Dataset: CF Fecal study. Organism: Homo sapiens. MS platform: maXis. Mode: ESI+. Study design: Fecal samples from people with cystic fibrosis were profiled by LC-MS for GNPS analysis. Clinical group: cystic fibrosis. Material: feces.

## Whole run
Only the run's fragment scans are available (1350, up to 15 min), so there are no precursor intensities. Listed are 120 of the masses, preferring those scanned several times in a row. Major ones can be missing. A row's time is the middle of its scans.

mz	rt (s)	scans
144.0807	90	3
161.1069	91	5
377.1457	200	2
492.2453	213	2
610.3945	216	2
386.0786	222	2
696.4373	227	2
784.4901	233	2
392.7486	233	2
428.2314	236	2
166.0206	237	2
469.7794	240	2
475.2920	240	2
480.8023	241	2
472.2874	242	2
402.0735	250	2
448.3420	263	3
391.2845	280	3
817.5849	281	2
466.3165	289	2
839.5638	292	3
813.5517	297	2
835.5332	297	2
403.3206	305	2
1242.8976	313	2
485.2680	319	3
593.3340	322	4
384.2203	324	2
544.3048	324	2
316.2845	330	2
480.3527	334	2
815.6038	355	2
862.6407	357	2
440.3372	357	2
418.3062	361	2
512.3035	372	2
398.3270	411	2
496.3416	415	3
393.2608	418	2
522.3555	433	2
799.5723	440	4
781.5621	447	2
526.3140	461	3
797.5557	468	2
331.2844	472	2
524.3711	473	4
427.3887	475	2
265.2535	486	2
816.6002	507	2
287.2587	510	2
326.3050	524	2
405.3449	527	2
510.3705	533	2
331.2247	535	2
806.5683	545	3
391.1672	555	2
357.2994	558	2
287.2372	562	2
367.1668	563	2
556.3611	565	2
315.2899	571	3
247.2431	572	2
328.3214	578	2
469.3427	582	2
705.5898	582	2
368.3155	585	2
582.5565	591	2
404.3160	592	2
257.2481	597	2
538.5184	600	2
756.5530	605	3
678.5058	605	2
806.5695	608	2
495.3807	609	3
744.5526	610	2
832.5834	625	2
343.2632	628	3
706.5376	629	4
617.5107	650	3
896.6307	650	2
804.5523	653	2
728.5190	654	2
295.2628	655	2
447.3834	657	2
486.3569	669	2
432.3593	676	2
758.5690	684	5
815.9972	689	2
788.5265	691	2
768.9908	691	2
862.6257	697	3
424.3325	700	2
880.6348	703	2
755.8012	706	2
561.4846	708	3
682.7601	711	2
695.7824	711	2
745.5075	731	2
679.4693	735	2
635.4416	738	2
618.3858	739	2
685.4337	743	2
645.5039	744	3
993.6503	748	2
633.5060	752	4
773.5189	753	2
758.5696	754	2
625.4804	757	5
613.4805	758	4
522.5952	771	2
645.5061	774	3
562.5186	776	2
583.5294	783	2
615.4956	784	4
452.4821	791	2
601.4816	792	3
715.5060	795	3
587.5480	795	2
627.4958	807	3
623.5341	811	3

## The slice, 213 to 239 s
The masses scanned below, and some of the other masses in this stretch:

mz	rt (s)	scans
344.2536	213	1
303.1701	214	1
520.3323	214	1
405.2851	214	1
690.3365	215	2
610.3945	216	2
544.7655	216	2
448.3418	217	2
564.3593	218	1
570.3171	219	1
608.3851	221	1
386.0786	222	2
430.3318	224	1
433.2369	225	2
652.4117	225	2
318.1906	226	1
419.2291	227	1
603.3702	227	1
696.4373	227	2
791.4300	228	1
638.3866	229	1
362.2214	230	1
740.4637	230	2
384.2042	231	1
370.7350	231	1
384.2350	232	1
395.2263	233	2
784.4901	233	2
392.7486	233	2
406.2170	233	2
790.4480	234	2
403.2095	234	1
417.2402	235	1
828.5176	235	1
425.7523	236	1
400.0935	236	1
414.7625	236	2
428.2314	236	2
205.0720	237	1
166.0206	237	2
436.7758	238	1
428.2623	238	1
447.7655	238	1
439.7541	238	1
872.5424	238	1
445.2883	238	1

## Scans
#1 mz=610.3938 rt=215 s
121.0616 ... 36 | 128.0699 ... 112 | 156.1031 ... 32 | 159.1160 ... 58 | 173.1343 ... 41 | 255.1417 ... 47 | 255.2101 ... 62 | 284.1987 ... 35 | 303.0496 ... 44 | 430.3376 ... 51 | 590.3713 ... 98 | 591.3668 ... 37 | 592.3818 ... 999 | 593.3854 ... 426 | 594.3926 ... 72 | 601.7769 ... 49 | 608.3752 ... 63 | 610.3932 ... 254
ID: Ion C33H56NO9+, likely [M+H]+ of C33H55NO9; structure open. Likely class: Steroids and steroid derivatives. This scan alone may not settle the call.
Fragment ions:
- 610.3932 C33H56NO9+ precursor
- 592.3818 C33H54NO8+ (loss of H2O)
- 303.0496 C15H11O7+
- 255.2101 C19H27+
- 159.1160 C12H15+
- 128.0699 C6H10NO2+
Chance of each structure for C33H55NO9 [M+H]+:
- CC1C2C(CC3C4CCC5CC(OC6OC(CO)C(O)C(O)C6O)CCC5(C)C4CCC32C)OC12NCC(CO)CC2O (in silico), p=15%
- other, p=85%

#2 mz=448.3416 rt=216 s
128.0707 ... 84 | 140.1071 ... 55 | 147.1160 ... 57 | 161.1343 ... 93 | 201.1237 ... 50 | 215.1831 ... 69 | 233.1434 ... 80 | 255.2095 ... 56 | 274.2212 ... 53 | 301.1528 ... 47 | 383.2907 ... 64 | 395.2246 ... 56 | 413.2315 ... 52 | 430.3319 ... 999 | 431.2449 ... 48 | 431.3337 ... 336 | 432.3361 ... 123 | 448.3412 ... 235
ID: Best ion formula, uncertain: C27H46NO4+. The call may need more than this one scan.
Fragment ions:
- 448.3412 C27H46NO4+ precursor
- 430.3319 C27H44NO3+ (loss of H2O)
- 255.2095 C19H27+
- 147.1160 C11H15+
- 140.1071 C8H14NO+
- 128.0707 C6H10NO2+

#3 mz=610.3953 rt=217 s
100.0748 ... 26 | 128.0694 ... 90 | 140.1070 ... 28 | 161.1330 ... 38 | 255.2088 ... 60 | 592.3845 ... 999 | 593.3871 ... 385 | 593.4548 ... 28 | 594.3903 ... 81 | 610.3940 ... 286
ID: Ion C33H56NO9+, likely [M+H]+ of C33H55NO9; structure open. Likely class: Steroids and steroid derivatives.
Fragment ions:
- 610.3940 C33H56NO9+ precursor
- 592.3845 C33H54NO8+ (loss of H2O)
- 255.2088 C19H27+
- 128.0694 C6H10NO2+
Chance of each structure for C33H55NO9 [M+H]+:
- CC1C2C(CC3C4CCC5CC(OC6OC(CO)C(O)C(O)C6O)CCC5(C)C4CCC32C)OC12NCC(CO)CC2O (in silico), p=18%
- other, p=82%

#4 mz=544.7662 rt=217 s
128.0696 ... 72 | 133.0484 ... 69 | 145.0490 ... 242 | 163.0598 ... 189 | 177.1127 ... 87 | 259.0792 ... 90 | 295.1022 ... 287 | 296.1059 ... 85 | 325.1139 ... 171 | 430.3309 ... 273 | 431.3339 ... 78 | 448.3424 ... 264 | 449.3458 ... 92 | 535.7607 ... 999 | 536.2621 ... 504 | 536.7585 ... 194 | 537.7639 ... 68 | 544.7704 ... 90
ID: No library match. No confident formula.

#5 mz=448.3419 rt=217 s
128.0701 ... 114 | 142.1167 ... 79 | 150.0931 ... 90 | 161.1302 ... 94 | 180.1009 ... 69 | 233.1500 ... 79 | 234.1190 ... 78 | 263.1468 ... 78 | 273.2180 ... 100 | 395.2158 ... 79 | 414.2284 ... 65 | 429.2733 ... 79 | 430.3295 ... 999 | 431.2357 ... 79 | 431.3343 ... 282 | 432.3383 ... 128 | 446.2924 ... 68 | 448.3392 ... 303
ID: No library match. Tentative formulas, best first: C27H46NO4+ 0.89. If right, neutral C27H45NO4, [M+H]+. If C27H46NO4+: assigned product ions: 430.3295 C27H44NO3+, 180.1009 C10H14NO2+, 128.0701 C6H10NO2+. Neutral losses: H2O to 430.3295.

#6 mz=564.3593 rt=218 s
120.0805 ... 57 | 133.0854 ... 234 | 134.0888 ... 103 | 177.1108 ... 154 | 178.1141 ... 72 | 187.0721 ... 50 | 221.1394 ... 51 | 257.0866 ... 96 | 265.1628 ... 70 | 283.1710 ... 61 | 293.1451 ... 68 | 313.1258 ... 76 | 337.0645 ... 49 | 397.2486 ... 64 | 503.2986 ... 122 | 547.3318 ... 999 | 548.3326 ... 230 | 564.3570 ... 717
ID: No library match. Tentative formulas, best first: C28H51N3NaO7+ 0.16. Neutral losses: NH3 to 547.3318. Fragments with one fitting formula: 120.0805 C8H10N+.

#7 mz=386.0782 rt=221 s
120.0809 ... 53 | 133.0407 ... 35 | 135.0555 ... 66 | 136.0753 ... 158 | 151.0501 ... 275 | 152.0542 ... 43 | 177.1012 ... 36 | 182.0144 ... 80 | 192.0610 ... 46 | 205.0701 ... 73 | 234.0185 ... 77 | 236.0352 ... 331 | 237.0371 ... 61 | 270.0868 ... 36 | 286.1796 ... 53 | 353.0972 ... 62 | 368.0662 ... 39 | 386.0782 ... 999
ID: Ion C16H15F3N3O3S+, likely [M+H]+ of C16H14F3N3O3S; structure open. Likely class: Benzimidazoles.
Fragment ions:
- 386.0782 C16H15F3N3O3S+ precursor
- 368.0662 C16H13F3N3O2S+ (loss of H2O)
- 353.0972 C16H14F3N3O3+•
- 236.0352 C9H9F3NOS+
- 192.0610 C11H8F2N+
- 177.1012 C10H13N2O+
- 151.0501 C7H7N2O2+
- 136.0753 C8H10NO+
- 133.0407 C4H6FN2O2+
Chance of each structure for C16H14F3N3O3S [M+H]+:
- Cc1c(OCC(F)(F)F)ccnc1CS(=O)c1nc2ccc(O)cc2[nH]1, p=15%
- Cc1c(OCC(F)(F)F)ccnc1CSc1nc2c(O)cc(O)cc2[nH]1 (in silico), p=8%
- other, p=77%

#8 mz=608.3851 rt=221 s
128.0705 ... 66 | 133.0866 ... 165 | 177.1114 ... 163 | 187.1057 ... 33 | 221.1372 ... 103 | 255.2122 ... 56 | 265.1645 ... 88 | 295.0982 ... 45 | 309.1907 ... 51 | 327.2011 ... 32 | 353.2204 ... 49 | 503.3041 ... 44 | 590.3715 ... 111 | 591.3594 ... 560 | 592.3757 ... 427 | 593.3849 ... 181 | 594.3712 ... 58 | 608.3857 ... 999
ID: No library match. No confident formula. Neutral losses: NH3 to 591.3594, H2O to 590.3715. Fragments with one fitting formula: 128.0705 C6H10NO2+.

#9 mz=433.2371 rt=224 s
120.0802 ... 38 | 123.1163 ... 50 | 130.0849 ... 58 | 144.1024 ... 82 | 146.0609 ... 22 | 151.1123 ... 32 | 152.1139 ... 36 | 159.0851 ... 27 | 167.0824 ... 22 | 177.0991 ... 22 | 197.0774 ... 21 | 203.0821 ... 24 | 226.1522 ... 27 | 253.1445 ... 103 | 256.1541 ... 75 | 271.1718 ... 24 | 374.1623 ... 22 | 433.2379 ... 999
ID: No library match. No confident formula. Neutral losses: C3H9N to 374.1623. Fragments with one fitting formula: 151.1123 C10H15O+, 144.1024 C7H14NO2+, 123.1163 C9H15+, 120.0802 C8H10N+. Possible markers: 120.0802 (phenylalanine immonium).

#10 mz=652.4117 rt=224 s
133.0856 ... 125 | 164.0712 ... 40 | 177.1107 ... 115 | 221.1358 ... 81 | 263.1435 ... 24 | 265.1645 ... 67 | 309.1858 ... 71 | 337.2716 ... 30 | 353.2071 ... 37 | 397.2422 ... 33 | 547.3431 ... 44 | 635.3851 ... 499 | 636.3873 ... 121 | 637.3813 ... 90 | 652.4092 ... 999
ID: [M+NH4]+ of C28H58O15, probably HO-PEG14-OH, OCCOCCOCCOCCOCCOCCOCCOCCOCCOCCOCCOCCOCCOCCO. Likely class: Organooxygen compounds.
Fragment ions:
- 652.4092 C28H62NO15+ precursor
- 635.3851 C28H59O15+ (loss of NH3)
- 337.2716 C21H37O3+
- 309.1858 C21H25O2+
- 265.1645 C12H25O6+ (*CCOCCOCCOCCOCCOCCO)
- 263.1435 C19H19O+
- 164.0712 C9H10NO2+
- 133.0856 C6H13O3+ (*CCOCCOCCO)
Chance of each structure for C28H58O15 [M+NH4]+:
- HO-PEG14-OH, OCCOCCOCCOCCOCCOCCOCCOCCOCCOCCOCCOCCOCCOCCO, p=79%
- other, p=21%

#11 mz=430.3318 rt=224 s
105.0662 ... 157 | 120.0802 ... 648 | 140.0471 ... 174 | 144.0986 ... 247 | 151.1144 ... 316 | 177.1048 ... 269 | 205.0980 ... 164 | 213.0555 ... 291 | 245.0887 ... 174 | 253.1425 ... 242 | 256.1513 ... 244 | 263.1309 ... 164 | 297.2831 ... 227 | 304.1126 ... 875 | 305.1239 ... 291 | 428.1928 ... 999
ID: Best ion formula, uncertain: C27H44NO3+. Some main peaks are unassigned, so the spectrum may be mixed.

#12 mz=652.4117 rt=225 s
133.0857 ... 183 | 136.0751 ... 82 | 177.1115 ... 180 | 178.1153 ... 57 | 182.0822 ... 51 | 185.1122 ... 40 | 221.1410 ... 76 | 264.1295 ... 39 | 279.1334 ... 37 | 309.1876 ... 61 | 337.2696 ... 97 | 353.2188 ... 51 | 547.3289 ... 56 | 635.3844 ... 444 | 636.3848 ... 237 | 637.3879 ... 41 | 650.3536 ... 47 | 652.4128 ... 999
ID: [M+NH4]+ of C28H58O15, probably HO-PEG14-OH, OCCOCCOCCOCCOCCOCCOCCOCCOCCOCCOCCOCCOCCOCCO. Likely class: Organooxygen compounds.
Fragment ions:
- 652.4128 C28H62NO15+ precursor
- 635.3844 C28H59O15+ (loss of NH3)
- 547.3289 C24H51O13+ (*OCCOCCOCCOCCOCCOCCOCCOCCOCCOCCOCCOCCO)
- 353.2188 C19H31NO5+•
- 221.1410 C13H19NO2+•
- 177.1115 C8H17O4+ (*CCOCCOCCOCCO)
- 133.0857 C6H13O3+ (*CCOCCOCCO)
Chance of each structure for C28H58O15 [M+NH4]+:
- HO-PEG14-OH, OCCOCCOCCOCCOCCOCCOCCOCCOCCOCCOCCOCCOCCOCCO, p=77%
- other, p=23%

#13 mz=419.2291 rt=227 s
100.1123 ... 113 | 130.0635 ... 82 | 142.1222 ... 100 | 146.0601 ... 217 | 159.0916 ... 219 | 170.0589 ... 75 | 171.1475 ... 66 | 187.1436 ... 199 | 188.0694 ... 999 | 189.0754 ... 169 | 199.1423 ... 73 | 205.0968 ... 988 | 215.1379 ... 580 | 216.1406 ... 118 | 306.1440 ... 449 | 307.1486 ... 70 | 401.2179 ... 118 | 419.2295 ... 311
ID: Ion C21H31N4O5+, likely [M+H]+ of C21H30N4O5; structure open. Likely class: Polypeptides.
Fragment ions:
- 419.2295 C21H31N4O5+ precursor
- 401.2179 C21H29N4O4+ (loss of H2O)
- 306.1440 C15H20N3O4+
- 215.1379 C10H19N2O3+
- 205.0968 C11H13N2O2+
- 188.0694 C11H10NO2+
- 187.1436 C9H19N2O2+
- 170.0589 C11H8NO+
- 159.0916 C10H11N2+
- 146.0601 C9H8NO+
- 142.1222 C8H16NO+
- 100.1123 C6H14N+
Chance of each structure for C21H30N4O5 [M+H]+:
- CCC(C)C(N)C(=O)NC(C(=O)NC(Cc1c[nH]c2ccccc12)C(=O)O)C(C)O, p=7%
- CC(C)CC(N)C(=O)NC(C(=O)NC(Cc1c[nH]c2ccccc12)C(=O)O)C(C)O, p=4%
- other, p=89%

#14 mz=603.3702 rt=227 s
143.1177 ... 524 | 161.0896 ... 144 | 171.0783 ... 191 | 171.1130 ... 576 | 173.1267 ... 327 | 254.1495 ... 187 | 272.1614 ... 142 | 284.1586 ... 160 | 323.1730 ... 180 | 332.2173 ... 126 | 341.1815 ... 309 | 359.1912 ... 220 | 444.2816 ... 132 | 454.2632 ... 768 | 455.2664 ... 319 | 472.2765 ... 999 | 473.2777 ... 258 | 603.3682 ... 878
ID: Ion C27H51N6O9+, likely [M+H]+ of C27H50N6O9; structure open.
Fragment ions:
- 603.3682 C27H51N6O9+ precursor
- 472.2765 C21H38N5O7+
- 444.2816 C20H38N5O6+
- 359.1912 C15H27N4O6+
- 332.2173 C15H30N3O5+
- 254.1495 C12H20N3O3+
- 171.1130 C8H15N2O2+
- 171.0783 C10H9N3+•
- 143.1177 C7H15N2O+

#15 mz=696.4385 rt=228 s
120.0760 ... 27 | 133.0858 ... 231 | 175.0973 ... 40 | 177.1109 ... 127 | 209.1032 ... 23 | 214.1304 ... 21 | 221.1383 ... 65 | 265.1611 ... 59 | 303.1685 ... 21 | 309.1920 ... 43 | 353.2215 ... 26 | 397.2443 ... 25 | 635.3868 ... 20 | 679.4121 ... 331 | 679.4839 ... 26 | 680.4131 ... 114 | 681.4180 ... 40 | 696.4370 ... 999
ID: Tentatively HO-PEG15-OH, OCCOCCOCCOCCOCCOCCOCCOCCOCCOCCOCCOCCOCCOCCOCCO (C30H62O16, [M+NH4]+). Likely class: Organooxygen compounds.
Fragment ions:
- 696.4370 C30H66NO16+ precursor
- 679.4121 C30H63O16+ (loss of NH3)
- 635.3868 C28H59O15+ (loss of C2H7NO)
- 309.1920 C14H29O7+
- 221.1383 C10H21O5+
- 177.1109 C8H17O4+
- 133.0858 C6H13O3+
Chance of each structure for C30H62O16 [M+NH4]+:
- HO-PEG15-OH, OCCOCCOCCOCCOCCOCCOCCOCCOCCOCCOCCOCCOCCOCCOCCO, p=60%
- CCOC(O)COCCOCCOCCOCCOCCOCCOCCOCCOCCOCCOCCOCCOCCO, p=3%
- other, p=37%

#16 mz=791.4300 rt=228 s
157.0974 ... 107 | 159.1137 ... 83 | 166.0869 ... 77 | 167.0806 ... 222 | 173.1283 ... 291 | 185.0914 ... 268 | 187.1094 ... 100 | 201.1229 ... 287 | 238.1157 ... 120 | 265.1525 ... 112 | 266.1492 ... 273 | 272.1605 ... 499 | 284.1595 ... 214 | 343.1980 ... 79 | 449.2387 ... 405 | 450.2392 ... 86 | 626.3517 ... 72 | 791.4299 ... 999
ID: Tentatively CC(NC(=O)C(NC(=O)C(N)C(C)O)C(C)C)C(=O)NC(C)C(=O)N1CCCC1C(=O)NC(CO)C(=O)NC(C(=O)NC(Cc1ccccc1)C(=O)O)C(C)C or a related isomer (C37H58N8O11, [M+H]+). Likely class: Polypeptides.
Fragment ions:
- 791.4299 C37H59N8O11+ precursor
- 284.1595 C13H22N3O4+
- 266.1492 C13H20N3O3+
- 265.1525 C10H17N8O+
- 201.1229 C9H17N2O3+
- 187.1094 C11H13N3+•
- 185.0914 C8H13N2O3+
- 173.1283 C8H17N2O2+
- 167.0806 C8H11N2O2+
- 166.0869 C9H12NO2+
- 157.0974 C7H13N2O2+
Chance of each structure for C37H58N8O11 [M+H]+:
- CC(NC(=O)C(NC(=O)C(N)C(C)O)C(C)C)C(=O)NC(C)C(=O)N1CCCC1C(=O)NC(CO)C(=O)NC(C(=O)NC(Cc1ccccc1)C(=O)O)C(C)C, p=41%
- CC(C)CC(NC(=O)C(N)CO)C(=O)NC(C)C(=O)NC(C)C(=O)N1CCCC1C(=O)NC(CO)C(=O)NC(C(=O)NC(Cc1ccccc1)C(=O)O)C(C)C (in silico), p=4%
- other, p=55%

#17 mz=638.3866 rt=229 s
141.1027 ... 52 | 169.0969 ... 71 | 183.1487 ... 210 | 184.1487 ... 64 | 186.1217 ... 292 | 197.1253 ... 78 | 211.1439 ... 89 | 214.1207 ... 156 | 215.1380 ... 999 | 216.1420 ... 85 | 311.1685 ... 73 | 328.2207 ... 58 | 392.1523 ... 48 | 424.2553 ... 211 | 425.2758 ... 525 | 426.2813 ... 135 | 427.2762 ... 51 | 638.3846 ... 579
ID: Ion C30H52N7O8+, likely [M+H]+ of C30H51N7O8; structure open. Likely class: Polypeptides.
Fragment ions:
- 638.3846 C30H52N7O8+ precursor
- 427.2762 C17H39N4O8+
- 425.2758 C21H37N4O5+
- 424.2553 C20H34N5O5+
- 392.1523 C12H22N7O8+
- 215.1380 C10H19N2O3+
- 211.1439 C11H19N2O2+
- 183.1487 C10H19N2O+
- 169.0969 C8H13N2O2+
- 141.1027 C7H13N2O+

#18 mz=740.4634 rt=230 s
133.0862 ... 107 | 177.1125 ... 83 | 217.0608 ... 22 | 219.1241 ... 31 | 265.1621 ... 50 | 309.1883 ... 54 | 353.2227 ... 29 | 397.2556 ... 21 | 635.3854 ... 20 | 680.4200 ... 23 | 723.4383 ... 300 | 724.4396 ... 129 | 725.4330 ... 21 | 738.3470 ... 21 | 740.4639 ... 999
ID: Tentatively HO-PEG16-OH, OCCOCCOCCOCCOCCOCCOCCOCCOCCOCCOCCOCCOCCOCCOCCOCCO (C32H66O17, [M+NH4]+). Likely class: Organooxygen compounds.
Fragment ions:
- 740.4639 C32H70NO17+ precursor
- 723.4383 C32H67O17+ (loss of NH3)
- 635.3854 C28H59O15+
- 397.2556 C22H37O6+
- 219.1241 C13H17NO2+•
- 177.1125 C8H17O4+
- 133.0862 C6H13O3+
Chance of each structure for C32H66O17 [M+NH4]+:
- HO-PEG16-OH, OCCOCCOCCOCCOCCOCCOCCOCCOCCOCCOCCOCCOCCOCCOCCOCCO, p=52%
- other, p=48%

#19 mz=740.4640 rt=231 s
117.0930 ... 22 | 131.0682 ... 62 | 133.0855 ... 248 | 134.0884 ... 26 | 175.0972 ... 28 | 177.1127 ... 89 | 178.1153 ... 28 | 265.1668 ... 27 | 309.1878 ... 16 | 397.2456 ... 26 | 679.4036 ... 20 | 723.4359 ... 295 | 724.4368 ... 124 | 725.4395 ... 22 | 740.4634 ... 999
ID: Tentatively HO-PEG16-OH, OCCOCCOCCOCCOCCOCCOCCOCCOCCOCCOCCOCCOCCOCCOCCOCCO (C32H66O17, [M+NH4]+). Likely class: Organooxygen compounds.
Fragment ions:
- 740.4634 C32H70NO17+ precursor
- 723.4359 C32H67O17+ (loss of NH3)
- 177.1127 C8H17O4+
- 133.0855 C6H13O3+
Chance of each structure for C32H66O17 [M+NH4]+:
- HO-PEG16-OH, OCCOCCOCCOCCOCCOCCOCCOCCOCCOCCOCCOCCOCCOCCOCCOCCO, p=54%
- other, p=46%

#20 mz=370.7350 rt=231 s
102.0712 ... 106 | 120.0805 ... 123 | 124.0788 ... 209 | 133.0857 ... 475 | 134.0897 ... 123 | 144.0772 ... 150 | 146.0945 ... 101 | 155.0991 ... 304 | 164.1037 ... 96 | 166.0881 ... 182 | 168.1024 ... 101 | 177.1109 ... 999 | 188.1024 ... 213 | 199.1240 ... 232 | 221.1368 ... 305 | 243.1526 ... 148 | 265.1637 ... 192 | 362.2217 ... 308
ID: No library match. No confident formula. Fragments with one fitting formula: 168.1024 C9H14NO2+, 120.0805 C8H10N+.

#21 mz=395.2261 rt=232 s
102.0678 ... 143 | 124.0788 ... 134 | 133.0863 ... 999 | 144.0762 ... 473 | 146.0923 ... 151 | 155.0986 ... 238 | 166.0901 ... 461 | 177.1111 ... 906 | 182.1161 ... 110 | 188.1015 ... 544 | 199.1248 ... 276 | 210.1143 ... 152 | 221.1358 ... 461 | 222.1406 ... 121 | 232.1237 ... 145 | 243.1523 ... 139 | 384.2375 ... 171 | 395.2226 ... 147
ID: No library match. No confident formula. Fragments with one fitting formula: 144.0762 C5H10N3O2+, 133.0863 C6H13O3+. Possible markers: 133.0863 (polyethylene glycol unit).

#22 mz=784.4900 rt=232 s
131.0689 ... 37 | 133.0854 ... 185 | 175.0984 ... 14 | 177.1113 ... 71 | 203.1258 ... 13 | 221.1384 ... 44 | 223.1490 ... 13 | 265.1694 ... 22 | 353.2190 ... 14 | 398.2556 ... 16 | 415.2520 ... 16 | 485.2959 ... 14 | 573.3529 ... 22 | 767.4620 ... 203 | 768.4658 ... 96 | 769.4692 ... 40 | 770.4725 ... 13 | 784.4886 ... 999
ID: Tentatively HO-PEG17-OH, OCCOCCOCCOCCOCCOCCOCCOCCOCCOCCOCCOCCOCCOCCOCCOCCOCCO (C34H70O18, [M+NH4]+).
Fragment ions:
- 784.4886 C34H74NO18+ precursor
- 767.4620 C34H71O18+ (loss of NH3)
- 415.2520 C18H39O10+
- 223.1490 C17H19+
- 221.1384 C10H21O5+
- 177.1113 C8H17O4+
- 133.0854 C6H13O3+
Chance of each structure for C34H70O18 [M+NH4]+:
- HO-PEG17-OH, OCCOCCOCCOCCOCCOCCOCCOCCOCCOCCOCCOCCOCCOCCOCCOCCOCCO, p=52%
- other, p=48%

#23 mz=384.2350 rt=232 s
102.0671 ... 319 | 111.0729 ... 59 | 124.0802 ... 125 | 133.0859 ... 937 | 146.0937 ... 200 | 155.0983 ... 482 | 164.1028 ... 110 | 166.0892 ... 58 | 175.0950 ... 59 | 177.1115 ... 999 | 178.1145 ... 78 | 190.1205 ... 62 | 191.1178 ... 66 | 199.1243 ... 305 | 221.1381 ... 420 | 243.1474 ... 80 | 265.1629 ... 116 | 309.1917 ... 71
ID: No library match. No confident formula. Fragments with one fitting formula: 133.0859 C6H13O3+. Possible markers: 133.0859 (polyethylene glycol unit).

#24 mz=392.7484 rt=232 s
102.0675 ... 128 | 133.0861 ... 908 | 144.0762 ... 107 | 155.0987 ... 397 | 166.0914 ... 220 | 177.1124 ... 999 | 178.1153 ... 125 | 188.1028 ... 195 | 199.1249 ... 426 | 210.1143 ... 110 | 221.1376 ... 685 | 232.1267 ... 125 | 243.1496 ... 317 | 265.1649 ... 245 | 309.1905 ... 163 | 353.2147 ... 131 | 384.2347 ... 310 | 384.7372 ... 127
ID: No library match. No confident formula. Fragments with one fitting formula: 144.0762 C5H10N3O2+, 133.0861 C6H13O3+. Possible markers: 133.0861 (polyethylene glycol unit).

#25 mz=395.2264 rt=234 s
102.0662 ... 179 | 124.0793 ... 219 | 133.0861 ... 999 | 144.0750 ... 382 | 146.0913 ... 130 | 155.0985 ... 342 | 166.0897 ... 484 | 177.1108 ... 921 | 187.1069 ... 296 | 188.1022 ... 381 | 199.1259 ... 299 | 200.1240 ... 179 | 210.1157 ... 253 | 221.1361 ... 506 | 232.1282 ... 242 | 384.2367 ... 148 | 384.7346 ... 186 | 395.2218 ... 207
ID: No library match. No confident formula. Fragments with one fitting formula: 146.0913 C5H12N3O2+, 133.0861 C6H13O3+. Possible markers: 133.0861 (polyethylene glycol unit).

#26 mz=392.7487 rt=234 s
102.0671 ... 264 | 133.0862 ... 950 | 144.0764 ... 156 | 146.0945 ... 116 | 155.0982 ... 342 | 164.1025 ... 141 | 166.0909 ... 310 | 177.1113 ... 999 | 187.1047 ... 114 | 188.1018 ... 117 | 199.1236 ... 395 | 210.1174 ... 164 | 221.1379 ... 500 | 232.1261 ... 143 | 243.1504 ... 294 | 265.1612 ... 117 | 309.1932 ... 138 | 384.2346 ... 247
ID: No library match. No confident formula. Fragments with one fitting formula: 144.0764 C5H10N3O2+, 133.0862 C6H13O3+. Possible markers: 133.0862 (polyethylene glycol unit).

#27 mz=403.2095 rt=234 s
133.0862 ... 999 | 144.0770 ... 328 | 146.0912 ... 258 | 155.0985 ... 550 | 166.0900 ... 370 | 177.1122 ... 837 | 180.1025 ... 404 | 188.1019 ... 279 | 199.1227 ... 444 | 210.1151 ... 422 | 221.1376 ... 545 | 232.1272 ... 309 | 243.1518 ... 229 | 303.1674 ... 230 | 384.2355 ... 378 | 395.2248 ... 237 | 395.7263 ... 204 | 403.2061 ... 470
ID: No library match. No confident formula. Fragments with one fitting formula: 146.0912 C5H12N3O2+, 133.0862 C6H13O3+. Possible markers: 133.0862 (polyethylene glycol unit).

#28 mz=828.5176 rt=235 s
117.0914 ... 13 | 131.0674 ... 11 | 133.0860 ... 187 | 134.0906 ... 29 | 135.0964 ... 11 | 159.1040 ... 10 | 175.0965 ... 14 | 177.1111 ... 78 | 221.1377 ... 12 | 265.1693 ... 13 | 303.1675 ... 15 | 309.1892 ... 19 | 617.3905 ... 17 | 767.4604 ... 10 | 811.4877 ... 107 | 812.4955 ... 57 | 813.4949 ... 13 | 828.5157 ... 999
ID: Tentatively OCCOCCOCCOCCOCCOCCOCCOCCOCCOCCOCCOCCOCCOCCOCCOCCOCCOCCO (C36H74O19, [M+NH4]+).
Fragment ions:
- 828.5157 C36H78NO19+ precursor
- 811.4877 C36H75O19+ (loss of NH3)
- 767.4604 C34H71O18+ (loss of C2H7NO)
- 309.1892 C14H29O7+
- 221.1377 C10H21O5+
- 177.1111 C8H17O4+
- 175.0965 C8H15O4+
- 133.0860 C6H13O3+
- 117.0914 C6H13O2+
Chance of each structure for C36H74O19 [M+NH4]+:
- OCCOCCOCCOCCOCCOCCOCCOCCOCCOCCOCCOCCOCCOCCOCCOCCOCCOCCO, p=51%
- other, p=49%

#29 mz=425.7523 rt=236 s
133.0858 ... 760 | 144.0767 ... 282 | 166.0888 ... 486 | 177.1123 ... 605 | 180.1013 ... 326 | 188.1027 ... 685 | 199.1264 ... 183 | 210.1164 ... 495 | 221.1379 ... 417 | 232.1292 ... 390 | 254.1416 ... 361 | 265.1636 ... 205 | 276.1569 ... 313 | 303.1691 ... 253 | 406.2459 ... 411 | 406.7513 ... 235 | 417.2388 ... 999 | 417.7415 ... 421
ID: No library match. No confident formula. Fragments with one fitting formula: 133.0858 C6H13O3+. Possible markers: 133.0858 (polyethylene glycol unit).

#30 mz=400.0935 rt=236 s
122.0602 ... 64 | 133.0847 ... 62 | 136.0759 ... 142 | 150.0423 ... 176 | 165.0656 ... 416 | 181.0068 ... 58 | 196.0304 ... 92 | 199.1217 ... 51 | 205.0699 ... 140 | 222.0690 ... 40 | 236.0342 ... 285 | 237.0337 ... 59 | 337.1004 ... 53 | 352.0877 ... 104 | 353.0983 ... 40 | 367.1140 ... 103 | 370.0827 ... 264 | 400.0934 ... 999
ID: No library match. Tentative formulas, best first: C17H17F3N3O3S+ 0.43. Neutral losses: CH2O to 370.0827. Fragments with one fitting formula: 136.0759 C8H10NO+, 122.0602 C7H8NO+. Possible markers: 136.0759 (tyrosine immonium).

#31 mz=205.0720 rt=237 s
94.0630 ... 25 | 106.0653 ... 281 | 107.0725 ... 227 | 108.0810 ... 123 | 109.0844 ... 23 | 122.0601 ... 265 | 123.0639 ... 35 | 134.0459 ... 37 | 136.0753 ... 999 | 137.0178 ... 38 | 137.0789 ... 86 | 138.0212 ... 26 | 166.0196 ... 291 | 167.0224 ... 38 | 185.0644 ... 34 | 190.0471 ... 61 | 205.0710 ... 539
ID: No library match. No confident formula. Fragments with one fitting formula: 122.0601 C7H8NO+, 108.0810 C7H10N+, 106.0653 C7H8N+.

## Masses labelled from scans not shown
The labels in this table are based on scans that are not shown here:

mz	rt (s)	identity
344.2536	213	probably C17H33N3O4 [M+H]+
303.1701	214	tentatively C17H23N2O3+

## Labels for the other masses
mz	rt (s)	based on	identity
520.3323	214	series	probably a PEG-type polymer or detergent, one of a series 44.026 Da apart in neutral mass
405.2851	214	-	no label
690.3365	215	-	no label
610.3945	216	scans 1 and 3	probably C33H55NO9 [M+H]+
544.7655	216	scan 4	no label
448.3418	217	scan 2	tentatively C27H46NO4+
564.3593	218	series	probably a PEG-type polymer or detergent, one of a series 44.026 Da apart in neutral mass
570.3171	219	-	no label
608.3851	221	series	probably a PEG-type polymer or detergent, one of a series 44.026 Da apart in neutral mass
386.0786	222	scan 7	probably C16H14F3N3O3S [M+H]+
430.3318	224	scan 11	tentatively C27H44NO3+ (the spectrum may be mixed)
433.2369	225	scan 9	no label
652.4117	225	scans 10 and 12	likely HO-PEG14-OH, C28H58O15 [M+NH4]+, usually a lab contaminant
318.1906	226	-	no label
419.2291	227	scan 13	probably C21H30N4O5 [M+H]+
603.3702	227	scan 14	probably C27H50N6O9 [M+H]+
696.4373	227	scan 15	tentatively HO-PEG15-OH, C30H62O16 [M+NH4]+, usually a lab contaminant
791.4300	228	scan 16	tentatively CC(NC(=O)C(NC(=O)C(N)C(C)O)C(C)C)C(=O)NC(C)C(=O)N1CCCC1C(=O)NC(CO)C(=O)NC(C(=O)NC(Cc1ccccc1)C(=O)O)C(C)C or an isomer, C37H58N8O11 [M+H]+
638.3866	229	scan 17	probably C30H51N7O8 [M+H]+
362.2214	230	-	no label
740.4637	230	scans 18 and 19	tentatively HO-PEG16-OH, C32H66O17 [M+NH4]+, usually a lab contaminant
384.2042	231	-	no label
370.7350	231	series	probably a PEG-type polymer or detergent, one of a series 44.026 Da apart in neutral mass
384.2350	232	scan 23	no label
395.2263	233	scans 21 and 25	no label
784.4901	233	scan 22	tentatively HO-PEG17-OH, C34H70O18 [M+NH4]+, usually a lab contaminant
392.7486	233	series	probably a PEG-type polymer or detergent, one of a series 44.026 Da apart in neutral mass
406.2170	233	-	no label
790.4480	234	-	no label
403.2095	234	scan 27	no label
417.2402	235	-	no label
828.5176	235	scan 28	tentatively OCCOCCOCCOCCOCCOCCOCCOCCOCCOCCOCCOCCOCCOCCOCCOCCOCCOCCO, C36H74O19 [M+NH4]+, usually a lab contaminant
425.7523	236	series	probably a PEG-type polymer or detergent, one of a series 44.026 Da apart in neutral mass
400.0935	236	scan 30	no label
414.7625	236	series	probably a PEG-type polymer or detergent, one of a series 44.026 Da apart in neutral mass
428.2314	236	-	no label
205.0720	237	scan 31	no label
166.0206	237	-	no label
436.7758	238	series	probably a PEG-type polymer or detergent, one of a series 44.026 Da apart in neutral mass
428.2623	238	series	probably a PEG-type polymer or detergent, one of a series 44.026 Da apart in neutral mass
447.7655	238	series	probably a PEG-type polymer or detergent, one of a series 44.026 Da apart in neutral mass
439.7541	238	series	probably a PEG-type polymer or detergent, one of a series 44.026 Da apart in neutral mass
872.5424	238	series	probably a PEG-type polymer or detergent, one of a series 44.026 Da apart in neutral mass
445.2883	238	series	probably a PEG-type polymer or detergent, one of a series 44.026 Da apart in neutral mass